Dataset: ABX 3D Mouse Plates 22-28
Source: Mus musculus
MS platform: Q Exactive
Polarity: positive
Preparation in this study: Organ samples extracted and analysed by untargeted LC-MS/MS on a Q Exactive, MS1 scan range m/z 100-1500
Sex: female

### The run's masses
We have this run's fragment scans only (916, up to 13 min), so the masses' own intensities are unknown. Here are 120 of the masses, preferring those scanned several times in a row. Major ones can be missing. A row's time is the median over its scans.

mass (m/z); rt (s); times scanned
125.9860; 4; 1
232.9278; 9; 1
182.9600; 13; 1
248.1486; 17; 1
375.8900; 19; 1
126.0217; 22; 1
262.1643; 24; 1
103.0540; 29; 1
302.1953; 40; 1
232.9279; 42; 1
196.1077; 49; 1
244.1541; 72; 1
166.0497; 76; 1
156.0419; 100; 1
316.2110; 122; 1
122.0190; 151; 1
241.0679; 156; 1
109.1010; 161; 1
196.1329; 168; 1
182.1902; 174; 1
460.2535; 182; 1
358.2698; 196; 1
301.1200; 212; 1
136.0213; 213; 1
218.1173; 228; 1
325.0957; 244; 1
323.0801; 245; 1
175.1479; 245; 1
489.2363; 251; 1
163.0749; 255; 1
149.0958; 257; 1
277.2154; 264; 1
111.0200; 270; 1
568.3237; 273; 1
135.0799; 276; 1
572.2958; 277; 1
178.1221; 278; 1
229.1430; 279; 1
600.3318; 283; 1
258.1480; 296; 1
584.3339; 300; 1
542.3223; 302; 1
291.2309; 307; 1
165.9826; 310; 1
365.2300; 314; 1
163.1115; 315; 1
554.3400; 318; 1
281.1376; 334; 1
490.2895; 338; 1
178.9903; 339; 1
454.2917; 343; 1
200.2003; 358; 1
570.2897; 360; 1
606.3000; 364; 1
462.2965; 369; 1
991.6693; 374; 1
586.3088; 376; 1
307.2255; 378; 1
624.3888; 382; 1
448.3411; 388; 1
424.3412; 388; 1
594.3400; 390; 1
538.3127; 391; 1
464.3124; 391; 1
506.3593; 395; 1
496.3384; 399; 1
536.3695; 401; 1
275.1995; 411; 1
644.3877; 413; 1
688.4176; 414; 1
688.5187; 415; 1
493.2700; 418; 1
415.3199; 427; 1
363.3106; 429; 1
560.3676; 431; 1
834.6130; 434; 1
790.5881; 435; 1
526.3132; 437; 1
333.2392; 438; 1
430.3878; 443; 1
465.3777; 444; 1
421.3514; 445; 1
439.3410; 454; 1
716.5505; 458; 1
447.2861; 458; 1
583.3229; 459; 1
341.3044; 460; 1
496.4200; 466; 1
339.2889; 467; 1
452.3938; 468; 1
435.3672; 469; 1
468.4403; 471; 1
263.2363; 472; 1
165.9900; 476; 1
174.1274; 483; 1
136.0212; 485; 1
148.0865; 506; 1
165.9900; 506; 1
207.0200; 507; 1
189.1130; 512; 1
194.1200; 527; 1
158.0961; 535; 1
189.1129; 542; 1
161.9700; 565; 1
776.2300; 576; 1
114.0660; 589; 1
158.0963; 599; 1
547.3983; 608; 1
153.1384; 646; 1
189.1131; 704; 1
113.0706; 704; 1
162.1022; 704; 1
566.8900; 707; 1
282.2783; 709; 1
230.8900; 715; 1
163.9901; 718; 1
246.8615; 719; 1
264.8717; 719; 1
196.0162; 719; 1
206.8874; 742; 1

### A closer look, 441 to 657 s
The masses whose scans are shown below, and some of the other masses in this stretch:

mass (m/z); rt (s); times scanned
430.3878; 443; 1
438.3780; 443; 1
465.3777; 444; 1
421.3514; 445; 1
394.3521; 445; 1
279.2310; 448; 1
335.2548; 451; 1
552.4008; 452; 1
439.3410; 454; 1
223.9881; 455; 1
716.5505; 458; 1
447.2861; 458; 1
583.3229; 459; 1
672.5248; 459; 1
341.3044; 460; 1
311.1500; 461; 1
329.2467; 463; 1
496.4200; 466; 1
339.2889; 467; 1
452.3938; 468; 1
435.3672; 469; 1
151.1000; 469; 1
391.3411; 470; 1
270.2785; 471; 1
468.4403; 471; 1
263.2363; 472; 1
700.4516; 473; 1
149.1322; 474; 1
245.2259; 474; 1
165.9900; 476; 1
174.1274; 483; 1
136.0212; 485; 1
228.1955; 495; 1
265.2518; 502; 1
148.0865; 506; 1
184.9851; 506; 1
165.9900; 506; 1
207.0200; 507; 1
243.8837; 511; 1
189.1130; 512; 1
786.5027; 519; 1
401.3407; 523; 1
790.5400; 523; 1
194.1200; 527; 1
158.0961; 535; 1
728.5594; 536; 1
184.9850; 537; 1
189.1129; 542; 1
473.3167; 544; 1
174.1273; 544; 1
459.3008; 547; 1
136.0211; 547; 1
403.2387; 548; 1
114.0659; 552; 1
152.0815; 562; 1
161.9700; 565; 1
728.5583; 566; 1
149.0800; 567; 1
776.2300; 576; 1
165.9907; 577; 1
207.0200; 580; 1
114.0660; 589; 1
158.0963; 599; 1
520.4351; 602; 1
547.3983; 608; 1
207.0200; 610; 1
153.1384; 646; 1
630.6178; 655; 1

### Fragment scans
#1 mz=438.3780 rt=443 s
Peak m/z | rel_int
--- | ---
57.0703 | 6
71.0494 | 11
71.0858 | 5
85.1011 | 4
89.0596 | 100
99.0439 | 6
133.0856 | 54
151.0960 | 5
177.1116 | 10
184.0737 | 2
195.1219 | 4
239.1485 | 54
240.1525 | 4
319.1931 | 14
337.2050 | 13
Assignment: C23H52NO6+; most likely C23H48O6 as [M+NH4]+. No structure assigned. (p = 0.97). Class: Organooxygen compounds.
Assigned peaks: 57.0703: C4H9+; 71.0494: C4H7O+; 71.0858: C5H11+; 85.1011: C6H13+; 99.0439: C5H7O2+; 151.0960: C6H15O4+; 239.1485: C10H23O6+
Chance of each structure for C23H48O6 [M+NH4]+: 2-[2-[2-[2-(2-tridecoxyethoxy)ethoxy]ethoxy]ethoxy]ethanol, CCCCCCCCCCCCCOCCOCCOCCOCCOCCO: 14%; CCCCCCCCCCCC(C)OCCOCCOCCOCCOCCO (in silico): 9%; CCCCCCCC(CCCCC)OCCOCCOCCOCCOCCO: 3%; other: 74%

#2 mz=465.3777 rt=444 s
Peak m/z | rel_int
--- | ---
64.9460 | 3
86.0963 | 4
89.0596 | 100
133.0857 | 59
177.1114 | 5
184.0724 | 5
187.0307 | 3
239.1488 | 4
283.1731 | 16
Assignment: C25H53O7+; most likely C25H52O7 as [M+H]+. No structure assigned. (p = 0.99). Class: Organooxygen compounds.
Chance of each structure for C25H52O7 [M+H]+: CCCCCCCCCCCCCOCCOCCOCCOCCOCCOCCO: 18%; CCCCCCCCCCCC(C)OCCOCCOCCOCCOCCOCCO (in silico): 9%; other: 73%

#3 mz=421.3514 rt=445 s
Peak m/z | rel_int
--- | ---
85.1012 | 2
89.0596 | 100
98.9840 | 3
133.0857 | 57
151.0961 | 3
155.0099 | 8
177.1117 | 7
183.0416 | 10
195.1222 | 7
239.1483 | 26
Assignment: Elutes with scan 1, and together they fit one molecule, C23H48O6, as [M+NH4]+ there and [M+H]+ here. The ion is then C23H49O6+.
Assigned peaks: 195.1222: C8H19O5+; 239.1483: C10H23O6+
Chance of each structure for C23H48O6 [M+H]+: 2-[2-[2-[2-(2-tridecoxyethoxy)ethoxy]ethoxy]ethoxy]ethanol, CCCCCCCCCCCCCOCCOCCOCCOCCOCCO: 12%; CCCCCCCCCCCC(C)OCCOCCOCCOCCOCCO (in silico): 3%; other: 85%

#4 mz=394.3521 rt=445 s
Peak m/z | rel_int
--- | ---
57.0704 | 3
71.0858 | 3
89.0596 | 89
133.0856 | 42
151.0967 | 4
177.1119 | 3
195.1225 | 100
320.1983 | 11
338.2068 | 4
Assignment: C21H48NO5+; most likely C21H44O5 as [M+NH4]+. No structure assigned. (p = 0.98). Class: Organooxygen compounds.
Assigned peaks: 151.0967: C6H15O4+; 195.1225: C8H19O5+
Chance of each structure for C21H44O5 [M+NH4]+: 2-[2-[2-(2-tridecoxyethoxy)ethoxy]ethoxy]ethanol, CCCCCCCCCCCCCOCCOCCOCCOCCO: 13%; 2-[2-[2-(2-tridecan-7-yloxyethoxy)ethoxy]ethoxy]ethanol, CCCCCCC(CCCCCC)OCCOCCOCCOCCO: 6%; CCCCCCCCCCCC(C)OCCOCCOCCOCCO (in silico): 4%; other: 77%

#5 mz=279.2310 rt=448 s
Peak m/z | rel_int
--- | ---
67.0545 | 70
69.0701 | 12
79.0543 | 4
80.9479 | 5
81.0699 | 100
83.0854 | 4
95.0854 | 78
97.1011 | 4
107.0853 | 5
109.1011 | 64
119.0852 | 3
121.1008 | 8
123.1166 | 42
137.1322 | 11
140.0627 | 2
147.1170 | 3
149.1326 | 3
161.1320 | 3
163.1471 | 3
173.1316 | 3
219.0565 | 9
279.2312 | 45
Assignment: Composition C18H31O2+; not identified further. (p = 1.00). Class: Fatty Acyls.
Assigned peaks: 67.0545: C5H7+; 69.0701: C5H9+; 81.0699: C6H9+; 95.0854: C7H11+; 107.0853: C8H11+; 109.1011: C8H13+; 121.1008: C9H13+; 123.1166: C9H15+; 137.1322: C10H17+; 279.2312: C18H31O2+ (precursor)

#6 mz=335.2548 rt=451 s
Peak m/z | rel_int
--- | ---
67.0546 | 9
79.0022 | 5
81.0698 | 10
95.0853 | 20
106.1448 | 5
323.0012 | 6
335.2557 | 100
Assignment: Composition C19H36NaO3+; not identified further. This ion alone may not settle the call. (p = 0.98).
Assigned peaks: 67.0546: C5H7+; 81.0698: C6H9+; 95.0853: C7H11+; 335.2557: C19H36NaO3+ (precursor)

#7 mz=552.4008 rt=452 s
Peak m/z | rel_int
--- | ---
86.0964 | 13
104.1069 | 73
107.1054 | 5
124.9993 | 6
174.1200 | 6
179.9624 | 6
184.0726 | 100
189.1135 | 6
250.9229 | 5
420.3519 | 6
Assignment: LPC 20:0, C28H58NO7P, [M+H]+; lysophosphatidylcholine by its class-specific fragments.
Assigned peaks: 86.0964: C5H12N+; 104.1069: C5H14NO+; 124.9993: C2H6O4P+; 184.0726: C5H15NO4P+

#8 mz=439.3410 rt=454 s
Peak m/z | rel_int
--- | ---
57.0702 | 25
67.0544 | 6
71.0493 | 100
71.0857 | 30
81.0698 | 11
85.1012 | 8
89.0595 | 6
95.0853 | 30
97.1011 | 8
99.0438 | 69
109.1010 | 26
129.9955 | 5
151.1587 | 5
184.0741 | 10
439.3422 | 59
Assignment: Composition C26H47O5+; not identified further. (p = 0.97).
Assigned peaks: 57.0702: C4H9+; 67.0544: C5H7+; 71.0493: C4H7O+; 71.0857: C5H11+; 81.0698: C6H9+; 85.1012: C6H13+; 95.0853: C7H11+; 97.1011: C7H13+; 99.0438: C5H7O2+; 109.1010: C8H13+; 439.3422: C26H47O5+ (precursor)

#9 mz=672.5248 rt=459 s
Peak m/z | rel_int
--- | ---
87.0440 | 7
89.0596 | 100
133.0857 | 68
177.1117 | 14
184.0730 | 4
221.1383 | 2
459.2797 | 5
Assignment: C34H74NO11+; most likely C34H70O11 as [M+NH4]+. No structure assigned. (p = 0.92). Class: Organooxygen compounds.
Assigned peaks: 87.0440: C4H7O2+; 89.0596: C4H9O2+; 133.0857: C6H13O3+; 177.1117: C8H17O4+; 459.2797: C20H43O11+
Chance of each structure for C34H70O11 [M+NH4]+: CCCCCCCCCCCCCCOCCOCCOCCOCCOCCOCCOCCOCCOCCOCCO: 28%; CCCCCCCCCCCCC(C)OCCOCCOCCOCCOCCOCCOCCOCCOCCOCCO (in silico): 5%; other: 67%

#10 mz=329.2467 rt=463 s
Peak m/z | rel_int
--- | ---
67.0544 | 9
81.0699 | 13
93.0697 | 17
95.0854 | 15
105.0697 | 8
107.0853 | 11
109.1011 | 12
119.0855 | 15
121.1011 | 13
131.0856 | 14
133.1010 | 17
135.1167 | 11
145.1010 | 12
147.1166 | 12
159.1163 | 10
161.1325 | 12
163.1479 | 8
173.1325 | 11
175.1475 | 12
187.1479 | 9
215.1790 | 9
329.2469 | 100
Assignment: Composition C22H33O2+; not identified further. (p = 1.00). Class: Fatty Acyls.
Assigned peaks: 67.0544: C5H7+; 81.0699: C6H9+; 93.0697: C7H9+; 95.0854: C7H11+; 105.0697: C8H9+; 107.0853: C8H11+; 109.1011: C8H13+; 119.0855: C9H11+; 121.1011: C9H13+; 131.0856: C10H11+; 133.1010: C10H13+; 135.1167: C10H15+; 145.1010: C11H13+; 147.1166: C11H15+; 159.1163: C12H15+; 161.1325: C12H17+; 163.1479: C12H19+; 173.1325: C13H17+; 175.1475: C13H19+; 187.1479: C14H19+; 215.1790: C16H23+; 329.2469: C22H33O2+ (precursor)

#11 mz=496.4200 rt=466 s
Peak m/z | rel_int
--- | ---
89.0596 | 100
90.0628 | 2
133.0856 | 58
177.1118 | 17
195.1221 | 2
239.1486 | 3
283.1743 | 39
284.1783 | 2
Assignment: C26H58NO7+; most likely C26H54O7 as [M+NH4]+. No structure assigned. (p = 0.92). Class: Organooxygen compounds.
Assigned peaks: 283.1743: C12H27O7+

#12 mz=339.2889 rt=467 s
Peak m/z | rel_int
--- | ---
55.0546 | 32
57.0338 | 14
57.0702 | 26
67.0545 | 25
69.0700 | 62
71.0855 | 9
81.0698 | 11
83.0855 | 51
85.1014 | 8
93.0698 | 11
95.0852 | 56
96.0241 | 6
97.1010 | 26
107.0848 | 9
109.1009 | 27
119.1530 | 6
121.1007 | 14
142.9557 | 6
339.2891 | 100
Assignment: C21H39O3+; most likely C21H40O4 as [M+H-H2O]+. No structure assigned. (p = 0.96). Class: Glycerolipids.
Assigned peaks: 55.0546: C4H7+; 57.0338: C3H5O+; 57.0702: C4H9+; 67.0545: C5H7+; 69.0700: C5H9+; 71.0855: C5H11+; 81.0698: C6H9+; 83.0855: C6H11+; 85.1014: C6H13+; 93.0698: C7H9+; 95.0852: C7H11+; 97.1010: C7H13+; 107.0848: C8H11+; 109.1009: C8H13+; 121.1007: C9H13+; 339.2891: C21H39O3+ (precursor)

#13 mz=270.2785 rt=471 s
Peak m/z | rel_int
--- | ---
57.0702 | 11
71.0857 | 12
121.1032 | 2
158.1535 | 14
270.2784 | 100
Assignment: C17H36NO+; most likely C17H35NO as [M+H]+. No structure assigned. (p = 0.97).
Assigned peaks: 57.0702: C4H9+; 71.0857: C5H11+; 158.1535: C9H20NO+; 270.2784: C17H36NO+ (precursor)
Chance of each structure for C17H35NO [M+H]+: N,N-bis(2-ethylhexyl)formamide, CCCCC(CC)CN(C=O)CC(CC)CCCC: 28%; N,N-dioctylformamide, CCCCCCCCN(C=O)CCCCCCCC: 6%; N-octylnonanamide, CCCCCCCCNC(=O)CCCCCCCC: 4%; other: 62%

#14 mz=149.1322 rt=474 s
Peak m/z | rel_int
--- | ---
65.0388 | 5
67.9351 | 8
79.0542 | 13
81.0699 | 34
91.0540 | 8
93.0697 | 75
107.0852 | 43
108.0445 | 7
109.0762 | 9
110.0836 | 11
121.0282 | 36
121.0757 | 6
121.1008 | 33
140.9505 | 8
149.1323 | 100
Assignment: Composition C11H17+; not identified further. (p = 1.00).
Assigned peaks: 65.0388: C5H5+ (C6H12 lost); 79.0542: C6H7+ (C5H10 lost); 81.0699: C6H9+ (C5H8 lost); 91.0540: C7H7+ (C4H10 lost); 93.0697: C7H9+ (C4H8 lost); 107.0852: C8H11+ (C3H6 lost); 121.1008: C9H13+ (C2H4 lost); 149.1323: C11H17+ (precursor)

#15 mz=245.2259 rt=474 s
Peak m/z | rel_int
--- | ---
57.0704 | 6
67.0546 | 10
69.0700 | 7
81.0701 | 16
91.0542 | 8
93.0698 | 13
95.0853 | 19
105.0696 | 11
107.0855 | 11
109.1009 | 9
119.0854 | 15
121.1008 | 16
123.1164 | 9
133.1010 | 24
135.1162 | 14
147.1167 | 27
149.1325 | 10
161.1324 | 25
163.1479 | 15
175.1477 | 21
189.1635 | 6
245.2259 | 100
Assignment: Composition C18H29+; not identified further. (p = 1.00).
Assigned peaks: 57.0704: C4H9+; 67.0546: C5H7+; 69.0700: C5H9+; 81.0701: C6H9+; 91.0542: C7H7+; 93.0698: C7H9+; 95.0853: C7H11+; 105.0696: C8H9+; 107.0855: C8H11+; 109.1009: C8H13+; 119.0854: C9H11+; 121.1008: C9H13+; 123.1164: C9H15+; 133.1010: C10H13+; 135.1162: C10H15+; 147.1167: C11H15+ (C7H14 lost); 149.1325: C11H17+ (C7H12 lost); 161.1324: C12H17+ (C6H12 lost); 163.1479: C12H19+ (C6H10 lost); 175.1477: C13H19+ (C5H10 lost); 189.1635: C14H21+ (C4H8 lost); 245.2259: C18H29+ (precursor)

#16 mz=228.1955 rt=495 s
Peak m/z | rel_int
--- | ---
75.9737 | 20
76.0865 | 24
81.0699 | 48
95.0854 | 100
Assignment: Composition C13H26NO2+; not identified further. (p = 1.00).
Assigned peaks: 81.0699: C6H9+; 95.0854: C7H11+

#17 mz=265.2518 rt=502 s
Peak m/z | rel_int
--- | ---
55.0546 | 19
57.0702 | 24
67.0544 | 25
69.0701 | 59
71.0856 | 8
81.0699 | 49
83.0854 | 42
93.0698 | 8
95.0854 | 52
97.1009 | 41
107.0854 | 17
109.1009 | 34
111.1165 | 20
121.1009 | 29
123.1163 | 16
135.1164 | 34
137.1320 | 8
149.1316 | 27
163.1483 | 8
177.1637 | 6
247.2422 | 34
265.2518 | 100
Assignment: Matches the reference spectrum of FA 18:1: C18H34O2, ion [M+H-H2O]+. Class: fatty acid.
Assigned peaks: 55.0546: C4H7+; 57.0702: C4H9+; 67.0544: C5H7+; 69.0701: C5H9+; 71.0856: C5H11+; 81.0699: C6H9+; 83.0854: C6H11+; 93.0698: C7H9+; 95.0854: C7H11+; 97.1009: C7H13+; 107.0854: C8H11+; 109.1009: C8H13+; 111.1165: C8H15+; 121.1009: C9H13+; 123.1163: C9H15+; 135.1164: C10H15+; 137.1320: C10H17+; 149.1316: C11H17+; 163.1483: C12H19+; 177.1637: C13H21+ (C5H12O lost); 247.2422: C18H31+ (H2O lost); 265.2518: C18H33O+ (precursor)

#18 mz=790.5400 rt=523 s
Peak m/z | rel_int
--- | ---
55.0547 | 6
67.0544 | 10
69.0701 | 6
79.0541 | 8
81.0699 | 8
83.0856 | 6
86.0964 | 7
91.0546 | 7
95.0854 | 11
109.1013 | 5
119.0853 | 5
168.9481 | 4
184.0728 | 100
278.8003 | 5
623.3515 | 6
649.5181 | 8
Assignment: Composition C45H77NO8P+; not identified further. (p = 1.00). Class: Glycerophospholipids.
Assigned peaks: 55.0547: C4H7+; 67.0544: C5H7+; 69.0701: C5H9+; 79.0541: C6H7+; 81.0699: C6H9+; 83.0856: C6H11+; 86.0964: C5H12N+; 91.0546: C7H7+; 95.0854: C7H11+; 109.1013: C8H13+; 119.0853: C9H11+; 184.0728: C5H15NO4P+; 649.5181: C43H69O4+

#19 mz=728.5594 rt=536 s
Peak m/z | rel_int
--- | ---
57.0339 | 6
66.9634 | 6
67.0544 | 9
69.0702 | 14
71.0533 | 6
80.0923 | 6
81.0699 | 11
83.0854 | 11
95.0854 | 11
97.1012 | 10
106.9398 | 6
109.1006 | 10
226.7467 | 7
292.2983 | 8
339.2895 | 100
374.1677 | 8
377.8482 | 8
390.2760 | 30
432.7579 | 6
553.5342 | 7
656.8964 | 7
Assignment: Composition C41H79NO7P+; not identified further. (p = 1.00). Class: Glycerophospholipids.
Assigned peaks: 57.0339: C3H5O+; 67.0544: C5H7+; 69.0702: C5H9+; 81.0699: C6H9+; 83.0854: C6H11+; 95.0854: C7H11+; 97.1012: C7H13+; 109.1006: C8H13+; 339.2895: C21H39O3+; 390.2760: C20H41NO4P+; 553.5342: C39H69O+

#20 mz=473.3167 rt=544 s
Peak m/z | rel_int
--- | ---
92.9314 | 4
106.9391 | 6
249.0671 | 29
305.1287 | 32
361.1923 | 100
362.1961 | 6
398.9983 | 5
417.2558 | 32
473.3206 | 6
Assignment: C29H46O3P+; most likely C29H45O3P as [M+H]+. No structure assigned. (p = 0.93). Class: Benzene and substituted derivatives.
Assigned peaks: 249.0671: C13H14O3P+; 305.1287: C17H22O3P+; 361.1923: C21H30O3P+; 417.2558: C25H38O3P+ (C4H8 lost); 473.3206: C29H46O3P+ (precursor)
Chance of each structure for C29H45O3P [M+H]+: CC(C)(C)c1ccc(OP(C)(=O)Oc2ccc(C(C)(C)C)cc2C(C)(C)C)c(C(C)(C)C)c1: 25%; bis(2,4-ditert-butylphenyl) methyl phosphite, COP(Oc1ccc(C(C)(C)C)cc1C(C)(C)C)Oc1ccc(C(C)(C)C)cc1C(C)(C)C: 14%; Cc1cc(C(C)(C)C)c(OP(O)Oc2ccc(C(C)(C)C)cc2C(C)(C)C)c(C(C)(C)C)c1: 11%; other: 50%

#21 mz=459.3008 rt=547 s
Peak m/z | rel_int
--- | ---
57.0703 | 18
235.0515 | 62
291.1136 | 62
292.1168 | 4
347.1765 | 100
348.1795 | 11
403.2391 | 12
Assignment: C28H44O3P+; most likely C28H43O3P as [M+H]+. No structure assigned. (p = 0.91). Class: Benzene and substituted derivatives.
Assigned peaks: 57.0703: C4H9+; 235.0515: C12H12O3P+; 291.1136: C16H20O3P+; 347.1765: C20H28O3P+; 403.2391: C24H36O3P+ (C4H8 lost)
Chance of each structure for C28H43O3P [M+H]+: bis(2,4-ditert-butylphenyl) hydrogen phosphite, CC(C)(C)c1ccc(OP(O)Oc2ccc(C(C)(C)C)cc2C(C)(C)C)c(C(C)(C)C)c1: 49%; bis(3,5-ditert-butylphenyl) hydrogen phosphite, CC(C)(C)c1cc(OP(O)Oc2cc(C(C)(C)C)cc(C(C)(C)C)c2)cc(C(C)(C)C)c1: 3%; bis(3,4-ditert-butylphenyl) hydrogen phosphite, CC(C)(C)c1ccc(OP(O)Oc2ccc(C(C)(C)C)c(C(C)(C)C)c2)cc1C(C)(C)C: 3%; other: 45%

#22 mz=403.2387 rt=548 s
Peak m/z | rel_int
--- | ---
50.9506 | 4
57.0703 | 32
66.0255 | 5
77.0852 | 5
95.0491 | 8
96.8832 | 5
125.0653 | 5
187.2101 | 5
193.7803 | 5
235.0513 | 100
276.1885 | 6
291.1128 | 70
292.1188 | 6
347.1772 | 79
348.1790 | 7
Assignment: C24H36O3P+; most likely C24H35O3P as [M+H]+. No structure assigned. (p = 0.97). Class: Benzene and substituted derivatives.
Assigned peaks: 57.0703: C4H9+; 235.0513: C12H12O3P+; 347.1772: C20H28O3P+ (C4H8 lost)
Chance of each structure for C24H35O3P [M+H]+: CC(C)(C)c1ccc(OP(O)Oc2ccc(C(C)(C)C)cc2C(C)(C)C)cc1: 12%; CC(C)(C)c1ccc(OP(O)Oc2ccccc2C(C)(C)C)c(C(C)(C)C)c1: 9%; CCCCOP(Oc1ccc(C(C)(C)C)cc1)Oc1ccc(C(C)(C)C)cc1 (in silico): 4%; other: 75%

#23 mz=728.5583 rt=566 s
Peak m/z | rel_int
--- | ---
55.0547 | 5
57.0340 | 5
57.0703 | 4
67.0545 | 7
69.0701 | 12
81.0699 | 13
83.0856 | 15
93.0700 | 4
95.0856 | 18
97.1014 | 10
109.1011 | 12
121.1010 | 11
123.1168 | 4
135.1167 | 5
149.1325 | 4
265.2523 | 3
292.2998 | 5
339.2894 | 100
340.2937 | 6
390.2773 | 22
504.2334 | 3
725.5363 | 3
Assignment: Composition C41H79NO7P+; not identified further. (p = 1.00). Class: Glycerophospholipids.
Assigned peaks: 55.0547: C4H7+; 57.0340: C3H5O+; 57.0703: C4H9+; 67.0545: C5H7+; 69.0701: C5H9+; 81.0699: C6H9+; 83.0856: C6H11+; 95.0856: C7H11+; 97.1014: C7H13+; 109.1011: C8H13+; 121.1010: C9H13+; 135.1167: C10H15+; 292.2998: C20H38N+; 339.2894: C21H39O3+

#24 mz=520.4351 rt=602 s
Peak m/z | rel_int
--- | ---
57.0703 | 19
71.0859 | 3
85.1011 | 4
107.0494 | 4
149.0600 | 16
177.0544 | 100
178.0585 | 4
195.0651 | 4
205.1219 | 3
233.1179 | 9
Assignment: C32H58NO4+; most likely C32H54O4 as [M+NH4]+. No structure assigned. (p = 0.99).
Assigned peaks: 57.0703: C4H9+; 85.1011: C6H13+; 149.0600: C9H9O2+; 177.0544: C10H9O3+; 195.0651: C10H11O4+

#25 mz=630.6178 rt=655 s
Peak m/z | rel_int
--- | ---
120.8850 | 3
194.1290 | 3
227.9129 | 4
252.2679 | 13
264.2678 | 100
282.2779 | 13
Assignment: Fragments are those of a ceramide. Mass fits Cer 18:1;O2/24:1, C42H81NO3, as [M+H-H2O]+.
Assigned peaks: 252.2679: C17H34N+; 264.2678: C18H34N+; 282.2779: C18H36NO+

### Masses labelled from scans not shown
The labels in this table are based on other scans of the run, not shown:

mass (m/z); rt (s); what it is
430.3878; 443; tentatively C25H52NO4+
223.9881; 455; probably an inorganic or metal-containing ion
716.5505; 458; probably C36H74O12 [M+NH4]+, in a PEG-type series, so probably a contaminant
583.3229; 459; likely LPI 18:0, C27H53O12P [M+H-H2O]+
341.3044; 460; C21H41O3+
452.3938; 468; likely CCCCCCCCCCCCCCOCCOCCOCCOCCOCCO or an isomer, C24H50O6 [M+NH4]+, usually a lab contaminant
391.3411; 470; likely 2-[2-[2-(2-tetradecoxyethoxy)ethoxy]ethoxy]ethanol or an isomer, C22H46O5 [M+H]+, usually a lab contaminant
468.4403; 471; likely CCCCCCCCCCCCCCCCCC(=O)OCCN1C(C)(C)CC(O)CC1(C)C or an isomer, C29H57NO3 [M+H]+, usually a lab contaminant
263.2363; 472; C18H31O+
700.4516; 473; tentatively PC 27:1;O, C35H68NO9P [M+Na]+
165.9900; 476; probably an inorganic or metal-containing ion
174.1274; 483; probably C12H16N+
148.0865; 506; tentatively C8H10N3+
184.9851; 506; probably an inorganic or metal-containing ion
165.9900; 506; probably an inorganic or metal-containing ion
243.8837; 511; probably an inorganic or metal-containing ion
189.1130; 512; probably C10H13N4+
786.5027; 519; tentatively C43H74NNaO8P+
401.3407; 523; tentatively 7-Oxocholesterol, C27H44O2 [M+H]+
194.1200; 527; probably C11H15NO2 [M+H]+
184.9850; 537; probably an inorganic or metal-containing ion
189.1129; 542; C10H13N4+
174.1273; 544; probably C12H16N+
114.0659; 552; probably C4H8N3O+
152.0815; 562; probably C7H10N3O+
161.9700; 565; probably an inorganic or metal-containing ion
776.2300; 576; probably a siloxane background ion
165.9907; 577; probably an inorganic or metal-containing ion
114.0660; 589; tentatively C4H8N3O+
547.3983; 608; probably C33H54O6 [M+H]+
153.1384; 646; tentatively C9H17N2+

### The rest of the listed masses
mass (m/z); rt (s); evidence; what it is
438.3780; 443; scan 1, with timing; probably [M+NH4]+ of the molecule that gives 421.3514 (C23H48O6)
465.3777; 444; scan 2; probably C25H52O7 [M+H]+
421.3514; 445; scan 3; probably C23H48O6 [M+H]+
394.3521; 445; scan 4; probably C21H44O5 [M+NH4]+, in a PEG-type series, so probably a contaminant
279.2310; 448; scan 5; C18H31O2+
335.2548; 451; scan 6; probably C19H36NaO3+
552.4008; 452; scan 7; LPC 20:0, C28H58NO7P [M+H]+
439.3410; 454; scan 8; C26H47O5+
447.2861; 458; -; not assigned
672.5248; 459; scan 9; probably C34H70O11 [M+NH4]+, in a PEG-type series, so probably a contaminant
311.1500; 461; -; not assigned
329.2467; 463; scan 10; C22H33O2+
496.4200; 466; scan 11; probably C26H54O7 [M+NH4]+, in a PEG-type series, so probably a contaminant
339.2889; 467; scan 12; probably C21H40O4 [M+H-H2O]+
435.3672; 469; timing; probably [M+H]+ of the molecule that gives 452.3938 (likely CCCCCCCCCCCCCCOCCOCCOCCOCCOCCO or an isomer), usually a lab contaminant
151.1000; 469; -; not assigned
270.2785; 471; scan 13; probably C17H35NO [M+H]+
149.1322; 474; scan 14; C11H17+
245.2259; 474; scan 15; C18H29+
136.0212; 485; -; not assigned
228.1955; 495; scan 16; C13H26NO2+
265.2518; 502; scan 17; putatively FA 18:1, C18H34O2 [M+H-H2O]+
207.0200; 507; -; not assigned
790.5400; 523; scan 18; C45H77NO8P+
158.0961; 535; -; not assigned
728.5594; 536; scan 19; C41H79NO7P+
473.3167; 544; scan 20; probably C29H45O3P [M+H]+
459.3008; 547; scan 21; probably C28H43O3P [M+H]+
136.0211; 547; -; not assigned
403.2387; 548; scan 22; probably C24H35O3P [M+H]+
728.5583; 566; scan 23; C41H79NO7P+
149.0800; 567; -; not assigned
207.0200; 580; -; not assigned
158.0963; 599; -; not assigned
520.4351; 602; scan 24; probably C32H54O4 [M+NH4]+
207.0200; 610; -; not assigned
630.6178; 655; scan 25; Cer 18:1;O2/24:1, C42H81NO3 [M+H-H2O]+

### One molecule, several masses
- At 445 s, 2 masses probably come from one molecule, C23H48O6: 421.3514 [M+H]+ and 438.3780 [M+NH4]+.
- At 468 s, 2 masses probably come from one molecule, likely CCCCCCCCCCCCCCOCCOCCOCCOCCOCCO or an isomer (C24H50O6), usually a lab contaminant: 452.3938 [M+NH4]+ and 435.3672 [M+H]+.